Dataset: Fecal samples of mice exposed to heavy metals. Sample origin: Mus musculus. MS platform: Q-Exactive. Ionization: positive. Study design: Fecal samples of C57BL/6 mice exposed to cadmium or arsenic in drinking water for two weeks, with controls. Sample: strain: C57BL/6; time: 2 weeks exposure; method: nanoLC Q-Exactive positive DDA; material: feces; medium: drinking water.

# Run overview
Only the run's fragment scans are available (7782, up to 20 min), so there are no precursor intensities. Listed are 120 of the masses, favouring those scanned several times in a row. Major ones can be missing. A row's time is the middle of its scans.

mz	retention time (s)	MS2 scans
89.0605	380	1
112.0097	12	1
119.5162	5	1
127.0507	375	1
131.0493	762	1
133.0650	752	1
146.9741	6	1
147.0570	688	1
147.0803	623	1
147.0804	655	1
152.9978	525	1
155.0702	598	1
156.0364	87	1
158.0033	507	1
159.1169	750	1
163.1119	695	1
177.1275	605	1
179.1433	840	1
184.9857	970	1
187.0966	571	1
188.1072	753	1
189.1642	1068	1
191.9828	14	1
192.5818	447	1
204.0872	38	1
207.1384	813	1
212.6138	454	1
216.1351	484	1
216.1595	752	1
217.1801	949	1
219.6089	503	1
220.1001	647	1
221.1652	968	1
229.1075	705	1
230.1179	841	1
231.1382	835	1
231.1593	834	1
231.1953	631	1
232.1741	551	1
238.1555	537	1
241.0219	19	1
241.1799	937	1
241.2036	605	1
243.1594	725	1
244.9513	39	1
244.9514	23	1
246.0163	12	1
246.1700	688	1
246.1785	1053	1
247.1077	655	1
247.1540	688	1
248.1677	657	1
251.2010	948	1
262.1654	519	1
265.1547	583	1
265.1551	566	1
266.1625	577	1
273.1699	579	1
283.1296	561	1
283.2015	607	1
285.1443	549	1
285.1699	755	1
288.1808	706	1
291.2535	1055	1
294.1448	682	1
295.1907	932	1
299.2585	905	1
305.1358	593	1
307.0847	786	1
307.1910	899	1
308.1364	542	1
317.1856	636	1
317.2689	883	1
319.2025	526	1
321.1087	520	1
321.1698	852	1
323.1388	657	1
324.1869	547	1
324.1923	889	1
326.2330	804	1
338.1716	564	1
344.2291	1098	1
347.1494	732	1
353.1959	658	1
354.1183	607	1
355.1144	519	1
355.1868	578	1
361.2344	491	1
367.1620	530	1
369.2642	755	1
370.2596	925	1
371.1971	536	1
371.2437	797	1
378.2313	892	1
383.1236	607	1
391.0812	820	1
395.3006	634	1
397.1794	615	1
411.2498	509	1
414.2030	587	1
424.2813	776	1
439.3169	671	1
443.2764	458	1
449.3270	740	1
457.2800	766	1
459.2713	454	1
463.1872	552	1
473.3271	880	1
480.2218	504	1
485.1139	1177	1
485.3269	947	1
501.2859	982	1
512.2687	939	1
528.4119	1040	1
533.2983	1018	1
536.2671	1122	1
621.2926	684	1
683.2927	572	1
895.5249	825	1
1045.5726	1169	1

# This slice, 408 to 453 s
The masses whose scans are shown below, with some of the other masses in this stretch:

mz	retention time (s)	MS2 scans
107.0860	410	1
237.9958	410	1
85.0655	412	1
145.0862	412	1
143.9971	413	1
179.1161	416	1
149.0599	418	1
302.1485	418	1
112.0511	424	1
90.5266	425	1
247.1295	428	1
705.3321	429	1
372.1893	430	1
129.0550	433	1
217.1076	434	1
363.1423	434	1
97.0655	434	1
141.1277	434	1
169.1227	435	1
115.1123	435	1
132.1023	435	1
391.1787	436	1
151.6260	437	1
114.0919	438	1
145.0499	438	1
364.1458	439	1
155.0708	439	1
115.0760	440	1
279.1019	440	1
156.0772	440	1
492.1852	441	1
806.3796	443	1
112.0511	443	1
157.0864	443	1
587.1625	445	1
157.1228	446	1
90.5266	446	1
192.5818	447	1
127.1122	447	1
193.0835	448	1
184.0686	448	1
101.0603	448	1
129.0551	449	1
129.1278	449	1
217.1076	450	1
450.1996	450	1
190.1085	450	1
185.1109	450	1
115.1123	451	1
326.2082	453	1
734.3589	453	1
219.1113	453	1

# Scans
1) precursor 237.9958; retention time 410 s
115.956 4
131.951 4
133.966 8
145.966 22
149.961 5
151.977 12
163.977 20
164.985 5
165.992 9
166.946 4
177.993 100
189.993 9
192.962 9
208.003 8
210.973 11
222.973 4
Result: Likely inorganic or metal-containing ion. Confidence 0.80.

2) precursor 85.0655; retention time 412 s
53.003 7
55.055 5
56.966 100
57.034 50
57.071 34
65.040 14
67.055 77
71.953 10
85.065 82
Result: Precursor loses H2O to 67.055, CO to 57.071, C2H4 to 57.034. Low-mass fragments fit 67.055 C5H7+, 57.071 C4H9+, 57.034 C3H5O+, 55.055 C4H7+. No confident formula. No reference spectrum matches.

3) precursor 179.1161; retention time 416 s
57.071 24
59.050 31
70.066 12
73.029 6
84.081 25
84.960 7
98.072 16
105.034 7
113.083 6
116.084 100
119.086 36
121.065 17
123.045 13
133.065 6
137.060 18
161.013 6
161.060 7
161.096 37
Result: Low-mass fragments fit 113.083 C4H9N4+, 84.081 C5H10N+, 70.066 C4H8N+, 59.050 C3H7O+, 57.071 C4H9+. Often a marker: 84.081 (lysine or pipecolate immonium); isomers are possible. No confident formula. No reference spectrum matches.

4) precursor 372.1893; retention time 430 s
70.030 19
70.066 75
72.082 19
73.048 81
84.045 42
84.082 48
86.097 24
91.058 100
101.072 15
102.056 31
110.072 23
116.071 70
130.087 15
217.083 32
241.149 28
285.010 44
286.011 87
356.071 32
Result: Low-mass fragments fit 130.087 C6H12NO2+, 116.071 C5H10NO2+, 110.072 C5H8N3+, 102.056 C4H8NO2+, 101.072 C4H9N2O+, 86.097 C5H12N+, 84.082 C5H10N+, 84.045 C4H6NO+, 72.082 C4H10N+, 70.066 C4H8N+, 70.030 C3H4NO+. Often a marker: 110.072 (histidine immonium), 86.097 (leucine or isoleucine immonium), 84.082 (lysine or pipecolate immonium); isomers are possible. No confident formula. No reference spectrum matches.

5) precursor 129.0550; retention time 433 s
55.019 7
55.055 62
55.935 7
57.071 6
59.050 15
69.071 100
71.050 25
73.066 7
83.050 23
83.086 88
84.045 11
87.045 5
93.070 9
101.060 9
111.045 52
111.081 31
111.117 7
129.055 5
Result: Composition C6H9O3+; not identified further. May be an in-source fragment. Confidence 0.99.
Assigned peaks: 55.019 = C3H3O+ loss of C3H6O2 | 55.055 = C4H7+ loss of C2H2O3 | 57.071 = C4H9+ loss of C2O3 | 59.050 = C3H7O+ loss of C3H2O2 | 71.050 = C4H7O+ loss of C2H2O2 | 73.066 = C4H9O+ loss of C2O2 | 83.050 = C5H7O+ loss of CH2O2 | 87.045 = C4H7O2+ loss of C2H2O | 101.060 = C5H9O2+ loss of CO | 111.045 = C6H7O2+ loss of H2O | 129.055 = C6H9O3+ precursor

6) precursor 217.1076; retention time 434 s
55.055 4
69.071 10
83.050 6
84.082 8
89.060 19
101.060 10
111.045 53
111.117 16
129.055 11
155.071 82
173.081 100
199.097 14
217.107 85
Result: Composition C10H17O5+; not identified further. Confidence 0.99.
Assigned peaks: 55.055 = C4H7+ | 69.071 = C5H9+ | 83.050 = C5H7O+ | 89.060 = C4H9O2+ | 101.060 = C5H9O2+ | 111.045 = C6H7O2+ | 111.117 = C8H15+ | 129.055 = C6H9O3+ loss of C4H8O2 | 155.071 = C8H11O3+ loss of C2H6O2 | 173.081 = C8H13O4+ loss of C2H4O | 199.097 = C10H15O4+ loss of H2O | 217.107 = C10H17O5+ precursor

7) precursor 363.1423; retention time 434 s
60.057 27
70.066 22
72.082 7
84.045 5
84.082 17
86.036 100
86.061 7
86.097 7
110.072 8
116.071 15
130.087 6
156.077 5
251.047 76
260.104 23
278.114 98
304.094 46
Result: Low-mass fragments fit 156.077 C6H10N3O2+, 130.087 C6H12NO2+, 116.071 C5H10NO2+, 110.072 C5H8N3+, 86.097 C5H12N+, 86.061 C4H8NO+, 84.082 C5H10N+, 84.045 C4H6NO+, 72.082 C4H10N+, 70.066 C4H8N+. Often a marker: 84.082 (lysine or pipecolate immonium), 70.066 (proline immonium); isomers are possible. No confident formula. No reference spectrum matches.

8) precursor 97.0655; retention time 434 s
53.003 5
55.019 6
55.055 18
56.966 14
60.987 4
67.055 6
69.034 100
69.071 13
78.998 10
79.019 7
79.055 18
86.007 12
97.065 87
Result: Composition C6H9O+; not identified further. Confidence 1.00.
Assigned peaks: 53.003 = C3HO+ loss of C3H8 | 55.019 = C3H3O+ loss of C3H6 | 55.055 = C4H7+ loss of C2H2O | 67.055 = C5H7+ loss of CH2O | 69.034 = C4H5O+ loss of C2H4 | 69.071 = C5H9+ loss of CO | 79.055 = C6H7+ loss of H2O | 97.065 = C6H9O+ precursor

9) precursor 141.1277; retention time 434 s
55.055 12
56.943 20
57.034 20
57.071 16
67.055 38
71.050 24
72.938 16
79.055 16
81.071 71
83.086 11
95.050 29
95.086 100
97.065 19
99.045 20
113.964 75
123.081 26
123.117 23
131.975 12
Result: C9H17O+; most likely C9H16O as [M+H]+. No structure assigned. Confidence 0.98.
Assigned peaks: 55.055 = C4H7+ loss of C5H10O | 57.034 = C3H5O+ loss of C6H12 | 57.071 = C4H9+ loss of C5H8O | 67.055 = C5H7+ loss of C4H10O | 71.050 = C4H7O+ loss of C5H10 | 79.055 = C6H7+ | 81.071 = C6H9+ loss of C3H8O | 83.086 = C6H11+ loss of C3H6O | 95.086 = C7H11+ loss of C2H6O | 97.065 = C6H9O+ loss of C3H8 | 123.117 = C9H15+ loss of H2O

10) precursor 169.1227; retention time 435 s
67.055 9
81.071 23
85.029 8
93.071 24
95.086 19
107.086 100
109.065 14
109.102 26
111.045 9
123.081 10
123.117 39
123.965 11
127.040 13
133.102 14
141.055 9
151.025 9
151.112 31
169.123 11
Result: C10H17O2+; most likely C10H16O2 as [M+H]+. No structure assigned. Confidence 0.98.
Assigned peaks: 67.055 = C5H7+ | 81.071 = C6H9+ loss of C4H8O2 | 85.029 = C4H5O2+ loss of C6H12 | 93.071 = C7H9+ loss of C3H8O2 | 95.086 = C7H11+ loss of C3H6O2 | 107.086 = C8H11+ loss of C2H6O2 | 109.065 = C7H9O+ loss of C3H8O | 109.102 = C8H13+ loss of C2H4O2 | 111.045 = C6H7O2+ loss of C4H10 | 123.081 = C8H11O+ loss of C2H6O | 123.117 = C9H15+ loss of CH2O2 | 133.102 = C10H13+ loss of 2 H2O | 151.112 = C10H15O+ loss of H2O | 169.123 = C10H17O2+ precursor

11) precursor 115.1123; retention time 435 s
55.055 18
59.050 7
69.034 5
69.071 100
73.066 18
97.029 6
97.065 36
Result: C7H15O+; most likely C7H14O as [M+H]+. No structure assigned. Confidence 0.94.
Assigned peaks: 55.055 = C4H7+ loss of C3H8O | 59.050 = C3H7O+ loss of C4H8 | 69.071 = C5H9+ loss of C2H6O | 73.066 = C4H9O+ loss of C3H6

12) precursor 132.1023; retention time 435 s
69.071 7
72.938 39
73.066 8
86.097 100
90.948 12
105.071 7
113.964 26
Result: C6H14NO2+; most likely C6H13NO2 as [M+H]+. No structure assigned. Confidence 0.99. Class: Carboxylic acids and derivatives.
Possible structures for C6H13NO2 [M+H]+ (probability): 0.25 Leucine, CC(C)CC(N)C(=O)O | 0.11 Isoleucine, CCC(C)C(N)C(=O)O | 0.03 Norleucine, CCCCC(N)C(=O)O | 0.61 other
Assigned peaks: 69.071 = C5H9+ loss of CH5NO2 | 73.066 = C4H9O+ loss of C2H5NO | 86.097 = C5H12N+ loss of CH2O2

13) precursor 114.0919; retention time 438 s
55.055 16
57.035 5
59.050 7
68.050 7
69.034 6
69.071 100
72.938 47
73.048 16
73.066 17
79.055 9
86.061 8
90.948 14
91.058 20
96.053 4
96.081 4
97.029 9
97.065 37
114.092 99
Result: Composition C6H12NO+; not identified further. Confidence 1.00.
Assigned peaks: 55.055 = C4H7+ loss of C2H5NO | 57.035 = C3H5O+ loss of C3H7N | 59.050 = C3H7O+ loss of C3H5N | 68.050 = C4H6N+ loss of C2H6O | 69.034 = C4H5O+ loss of C2H7N | 69.071 = C5H9+ loss of CH3NO | 73.066 = C4H9O+ loss of C2H3N | 79.055 = C6H7+ loss of H2O + NH3 | 86.061 = C4H8NO+ loss of C2H4 | 96.081 = C6H10N+ loss of H2O | 97.065 = C6H9O+ loss of NH3 | 114.092 = C6H12NO+ precursor

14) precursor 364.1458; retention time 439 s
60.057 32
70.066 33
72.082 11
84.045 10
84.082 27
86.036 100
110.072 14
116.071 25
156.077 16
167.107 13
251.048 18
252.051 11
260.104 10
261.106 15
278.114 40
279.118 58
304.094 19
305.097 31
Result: Low-mass fragments fit 156.077 C6H10N3O2+, 116.071 C5H10NO2+, 110.072 C5H8N3+, 84.082 C5H10N+, 84.045 C4H6NO+, 72.082 C4H10N+, 70.066 C4H8N+. Often a marker: 84.082 (lysine or pipecolate immonium), 70.066 (proline immonium); isomers are possible. No confident formula. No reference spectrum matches.

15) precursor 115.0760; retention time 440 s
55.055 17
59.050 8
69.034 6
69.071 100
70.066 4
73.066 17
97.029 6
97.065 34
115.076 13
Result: C6H11O2+; most likely C6H10O2 as [M+H]+. No structure assigned. Confidence 0.99. Class: Lactones.
Assigned peaks: 55.055 = C4H7+ loss of C2H4O2 | 59.050 = C3H7O+ loss of C3H4O | 69.034 = C4H5O+ loss of C2H6O | 69.071 = C5H9+ loss of CH2O2 | 73.066 = C4H9O+ loss of C2H2O | 97.065 = C6H9O+ loss of H2O | 115.076 = C6H11O2+ precursor

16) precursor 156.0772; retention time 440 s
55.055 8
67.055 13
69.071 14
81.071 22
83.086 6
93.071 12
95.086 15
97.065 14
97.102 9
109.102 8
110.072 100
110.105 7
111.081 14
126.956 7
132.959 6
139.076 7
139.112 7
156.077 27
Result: Tentatively histidine, NC(Cc1c[nH]cn1)C(=O)O or a related isomer (C6H9N3O2, [M+H]+). Confidence 0.62.
Possible structures for C6H9N3O2 [M+H]+ (probability): 0.23 histidine, NC(Cc1c[nH]cn1)C(=O)O | 0.77 other
Assigned peaks: 55.055 = C4H7+ | 67.055 = C5H7+ loss of CH3N3O2 | 69.071 = C5H9+ loss of CHN3O2 | 110.072 = C5H8N3+ loss of CH2O2 | 156.077 = C6H10N3O2+ precursor

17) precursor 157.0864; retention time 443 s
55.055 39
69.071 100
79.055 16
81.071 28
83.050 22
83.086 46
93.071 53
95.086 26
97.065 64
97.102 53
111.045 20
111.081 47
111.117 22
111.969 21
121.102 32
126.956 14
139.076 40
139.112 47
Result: Composition C8H13O3+; not identified further. Confidence 0.99.
Assigned peaks: 55.055 = C4H7+ | 69.071 = C5H9+ loss of C3H4O3 | 79.055 = C6H7+ loss of C2H6O3 | 81.071 = C6H9+ loss of C2H4O3 | 83.050 = C5H7O+ loss of C3H6O2 | 83.086 = C6H11+ loss of C2H2O3 | 93.071 = C7H9+ loss of CH2O2 + H2O | 95.086 = C7H11+ loss of CH2O3 | 97.065 = C6H9O+ loss of C2H4O2 | 111.045 = C6H7O2+ loss of C2H6O | 111.081 = C7H11O+ loss of CH2O2 | 139.076 = C8H11O2+ loss of H2O

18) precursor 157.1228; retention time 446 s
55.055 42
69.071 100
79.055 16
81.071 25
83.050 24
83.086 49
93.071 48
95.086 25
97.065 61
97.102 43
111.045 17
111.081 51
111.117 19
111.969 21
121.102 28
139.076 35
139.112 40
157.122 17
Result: C9H17O2+; most likely C9H16O2 as [M+H]+. No structure assigned. Confidence 0.99.
Assigned peaks: 55.055 = C4H7+ | 69.071 = C5H9+ loss of C4H8O2 | 79.055 = C6H7+ | 81.071 = C6H9+ loss of C3H8O2 | 83.050 = C5H7O+ loss of C4H10O | 83.086 = C6H11+ loss of C3H6O2 | 93.071 = C7H9+ | 95.086 = C7H11+ loss of C2H6O2 | 97.065 = C6H9O+ loss of C3H8O | 97.102 = C7H13+ loss of C2H4O2 | 111.081 = C7H11O+ loss of C2H6O | 111.117 = C8H15+ loss of CH2O2 | 121.102 = C9H13+ loss of 2 H2O | 139.112 = C9H15O+ loss of H2O | 157.122 = C9H17O2+ precursor

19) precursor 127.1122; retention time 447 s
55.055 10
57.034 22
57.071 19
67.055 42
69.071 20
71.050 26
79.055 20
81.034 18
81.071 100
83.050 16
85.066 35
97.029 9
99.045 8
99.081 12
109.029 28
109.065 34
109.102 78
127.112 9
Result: Composition C8H15O+; not identified further. Confidence 1.00.
Assigned peaks: 55.055 = C4H7+ loss of C4H8O | 57.034 = C3H5O+ loss of C5H10 | 57.071 = C4H9+ loss of C4H6O | 67.055 = C5H7+ loss of C3H8O | 69.071 = C5H9+ loss of C3H6O | 71.050 = C4H7O+ loss of C4H8 | 79.055 = C6H7+ | 81.071 = C6H9+ loss of C2H6O | 83.050 = C5H7O+ loss of C3H8 | 85.066 = C5H9O+ loss of C3H6 | 99.081 = C6H11O+ loss of C2H4 | 109.102 = C8H13+ loss of H2O | 127.112 = C8H15O+ precursor

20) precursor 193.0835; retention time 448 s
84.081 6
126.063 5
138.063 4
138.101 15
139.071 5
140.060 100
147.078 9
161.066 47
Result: C9H14NaO3+; most likely C9H14O3 as [M+Na]+. No structure assigned. Another ion of the same compound would help confirm this. Confidence 0.87.
Assigned peaks: 147.078 = C8H12NaO+ loss of CH2O2

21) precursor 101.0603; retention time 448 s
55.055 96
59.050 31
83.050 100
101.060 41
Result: Composition C5H9O2+; not identified further. Confidence 1.00. Class: Lactones.
Assigned peaks: 55.055 = C4H7+ loss of CH2O2 | 59.050 = C3H7O+ loss of C2H2O | 83.050 = C5H7O+ loss of H2O | 101.060 = C5H9O2+ precursor

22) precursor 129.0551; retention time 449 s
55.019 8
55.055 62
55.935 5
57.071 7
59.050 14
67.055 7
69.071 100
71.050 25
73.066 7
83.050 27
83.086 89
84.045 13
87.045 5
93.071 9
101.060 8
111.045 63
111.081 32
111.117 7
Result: Composition C6H9O3+; not identified further. May be an in-source fragment. Confidence 0.99.
Assigned peaks: 55.019 = C3H3O+ loss of C3H6O2 | 55.055 = C4H7+ loss of C2H2O3 | 57.071 = C4H9+ loss of C2O3 | 59.050 = C3H7O+ loss of C3H2O2 | 67.055 = C5H7+ loss of CH2O3 | 71.050 = C4H7O+ loss of C2H2O2 | 73.066 = C4H9O+ loss of C2O2 | 83.050 = C5H7O+ loss of CH2O2 | 87.045 = C4H7O2+ loss of C2H2O | 101.060 = C5H9O2+ loss of CO | 111.045 = C6H7O2+ loss of H2O

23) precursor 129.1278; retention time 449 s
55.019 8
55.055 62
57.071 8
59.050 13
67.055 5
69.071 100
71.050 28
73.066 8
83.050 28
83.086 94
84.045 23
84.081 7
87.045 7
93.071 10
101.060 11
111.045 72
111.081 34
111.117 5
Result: C8H17O+; most likely C8H16O as [M+H]+. No structure assigned. Confidence 0.96.
Possible structures for C8H16O [M+H]+ (probability): 0.11 1-Octen-3-ol, C=CC(O)CCCCC | 0.03 3,4-dimethylhexanal, CCC(C)C(C)CC=O | 0.86 other
Assigned peaks: 55.055 = C4H7+ loss of C4H10O | 57.071 = C4H9+ loss of C4H8O | 59.050 = C3H7O+ loss of C5H10 | 67.055 = C5H7+ | 69.071 = C5H9+ loss of C3H8O | 71.050 = C4H7O+ loss of C4H10 | 73.066 = C4H9O+ loss of C4H8 | 83.086 = C6H11+ loss of C2H6O | 111.117 = C8H15+ loss of H2O

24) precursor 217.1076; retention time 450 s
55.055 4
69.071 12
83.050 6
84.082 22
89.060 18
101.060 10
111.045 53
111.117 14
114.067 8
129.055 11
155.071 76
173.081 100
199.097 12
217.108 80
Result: C10H17O5+ fits the precursor's mass; [M+H]+ of C10H16O5. Structure not assigned.
Assigned peaks: 55.055 = C4H7+ | 69.071 = C5H9+ | 83.050 = C5H7O+ | 89.060 = C4H9O2+ | 101.060 = C5H9O2+ | 111.045 = C6H7O2+ | 111.117 = C8H15+ | 129.055 = C6H9O3+ loss of C4H8O2 | 155.071 = C8H11O3+ loss of C2H6O2 | 173.081 = C8H13O4+ loss of C2H4O | 199.097 = C10H15O4+ loss of H2O | 217.108 = C10H17O5+ precursor

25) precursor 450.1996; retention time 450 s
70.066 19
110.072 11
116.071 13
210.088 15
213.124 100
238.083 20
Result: Low-mass fragments fit 116.071 C5H10NO2+, 110.072 C5H8N3+, 70.066 C4H8N+. Often a marker: 70.066 (proline immonium); isomers are possible. Candidate ion formulas, none certain: C20H28N5O7+, score 0.08. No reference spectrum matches.

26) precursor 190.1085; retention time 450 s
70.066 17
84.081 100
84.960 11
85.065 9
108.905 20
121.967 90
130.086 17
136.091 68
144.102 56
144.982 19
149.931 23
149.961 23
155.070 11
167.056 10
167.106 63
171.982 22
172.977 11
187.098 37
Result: Low-mass fragments fit 85.065 C5H9O+, 84.081 C5H10N+, 70.066 C4H8N+. Often a marker: 84.081 (lysine or pipecolate immonium), 70.066 (proline immonium); isomers are possible. No confident formula. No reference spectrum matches.

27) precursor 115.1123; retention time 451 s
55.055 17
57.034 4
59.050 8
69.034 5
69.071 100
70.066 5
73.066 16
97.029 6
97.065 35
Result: C7H15O+; most likely C7H14O as [M+H]+. No structure assigned. Confidence 0.94. Class: Organooxygen compounds.
Assigned peaks: 55.055 = C4H7+ loss of C3H8O | 57.034 = C3H5O+ loss of C4H10 | 59.050 = C3H7O+ loss of C4H8 | 69.071 = C5H9+ loss of C2H6O | 73.066 = C4H9O+ loss of C3H6

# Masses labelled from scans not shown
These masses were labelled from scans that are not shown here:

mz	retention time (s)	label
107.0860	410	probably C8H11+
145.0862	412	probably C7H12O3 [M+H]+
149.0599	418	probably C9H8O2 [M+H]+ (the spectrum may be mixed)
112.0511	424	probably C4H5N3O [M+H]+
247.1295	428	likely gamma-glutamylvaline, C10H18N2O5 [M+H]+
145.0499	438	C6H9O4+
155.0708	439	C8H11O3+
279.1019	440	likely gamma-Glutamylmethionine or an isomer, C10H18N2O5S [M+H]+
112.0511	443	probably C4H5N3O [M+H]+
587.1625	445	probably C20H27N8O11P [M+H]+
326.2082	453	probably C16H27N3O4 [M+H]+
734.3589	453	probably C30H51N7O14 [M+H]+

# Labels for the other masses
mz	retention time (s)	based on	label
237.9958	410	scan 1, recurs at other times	probably an inorganic or metal-containing ion (perhaps background, or a peak's tail)
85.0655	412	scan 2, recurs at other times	unlabelled (perhaps background, or a peak's tail)
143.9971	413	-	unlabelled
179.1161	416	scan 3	unlabelled
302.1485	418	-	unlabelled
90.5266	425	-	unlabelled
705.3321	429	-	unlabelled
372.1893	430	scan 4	unlabelled
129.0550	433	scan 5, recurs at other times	C6H9O3+ (perhaps background, or a peak's tail)
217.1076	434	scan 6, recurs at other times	C10H17O5+ (perhaps background, or a peak's tail)
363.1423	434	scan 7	unlabelled
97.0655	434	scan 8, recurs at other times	C6H9O+ (perhaps background, or a peak's tail)
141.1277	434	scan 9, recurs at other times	probably C9H16O [M+H]+ (perhaps background, or a peak's tail)
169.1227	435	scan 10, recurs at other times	probably C10H16O2 [M+H]+ (perhaps background, or a peak's tail)
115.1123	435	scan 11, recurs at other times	probably C7H14O [M+H]+ (perhaps background, or a peak's tail)
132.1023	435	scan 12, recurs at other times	probably C6H13NO2 [M+H]+ (perhaps background, or a peak's tail)
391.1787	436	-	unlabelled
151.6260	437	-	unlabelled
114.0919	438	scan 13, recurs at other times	C6H12NO+ (perhaps background, or a peak's tail)
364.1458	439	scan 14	unlabelled
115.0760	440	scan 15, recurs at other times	probably C6H10O2 [M+H]+ (perhaps background, or a peak's tail)
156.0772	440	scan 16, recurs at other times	tentatively histidine or an isomer, C6H9N3O2 [M+H]+ (perhaps background, or a peak's tail)
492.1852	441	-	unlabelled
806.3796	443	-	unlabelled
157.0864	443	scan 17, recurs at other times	C8H13O3+ (perhaps background, or a peak's tail)
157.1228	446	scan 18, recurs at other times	probably C9H16O2 [M+H]+ (perhaps background, or a peak's tail)
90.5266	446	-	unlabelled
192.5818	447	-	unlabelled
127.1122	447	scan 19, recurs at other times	C8H15O+ (perhaps background, or a peak's tail)
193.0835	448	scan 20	probably C9H14O3 [M+Na]+
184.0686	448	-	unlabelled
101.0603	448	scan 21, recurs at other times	C5H9O2+ (perhaps background, or a peak's tail)
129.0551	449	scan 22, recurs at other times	C6H9O3+ (perhaps background, or a peak's tail)
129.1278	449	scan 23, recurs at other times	probably C8H16O [M+H]+ (perhaps background, or a peak's tail)
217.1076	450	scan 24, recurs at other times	probably C10H16O5 [M+H]+ (perhaps background, or a peak's tail)
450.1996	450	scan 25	unlabelled
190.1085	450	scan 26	unlabelled
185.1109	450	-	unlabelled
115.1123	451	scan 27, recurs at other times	probably C7H14O [M+H]+ (perhaps background, or a peak's tail)
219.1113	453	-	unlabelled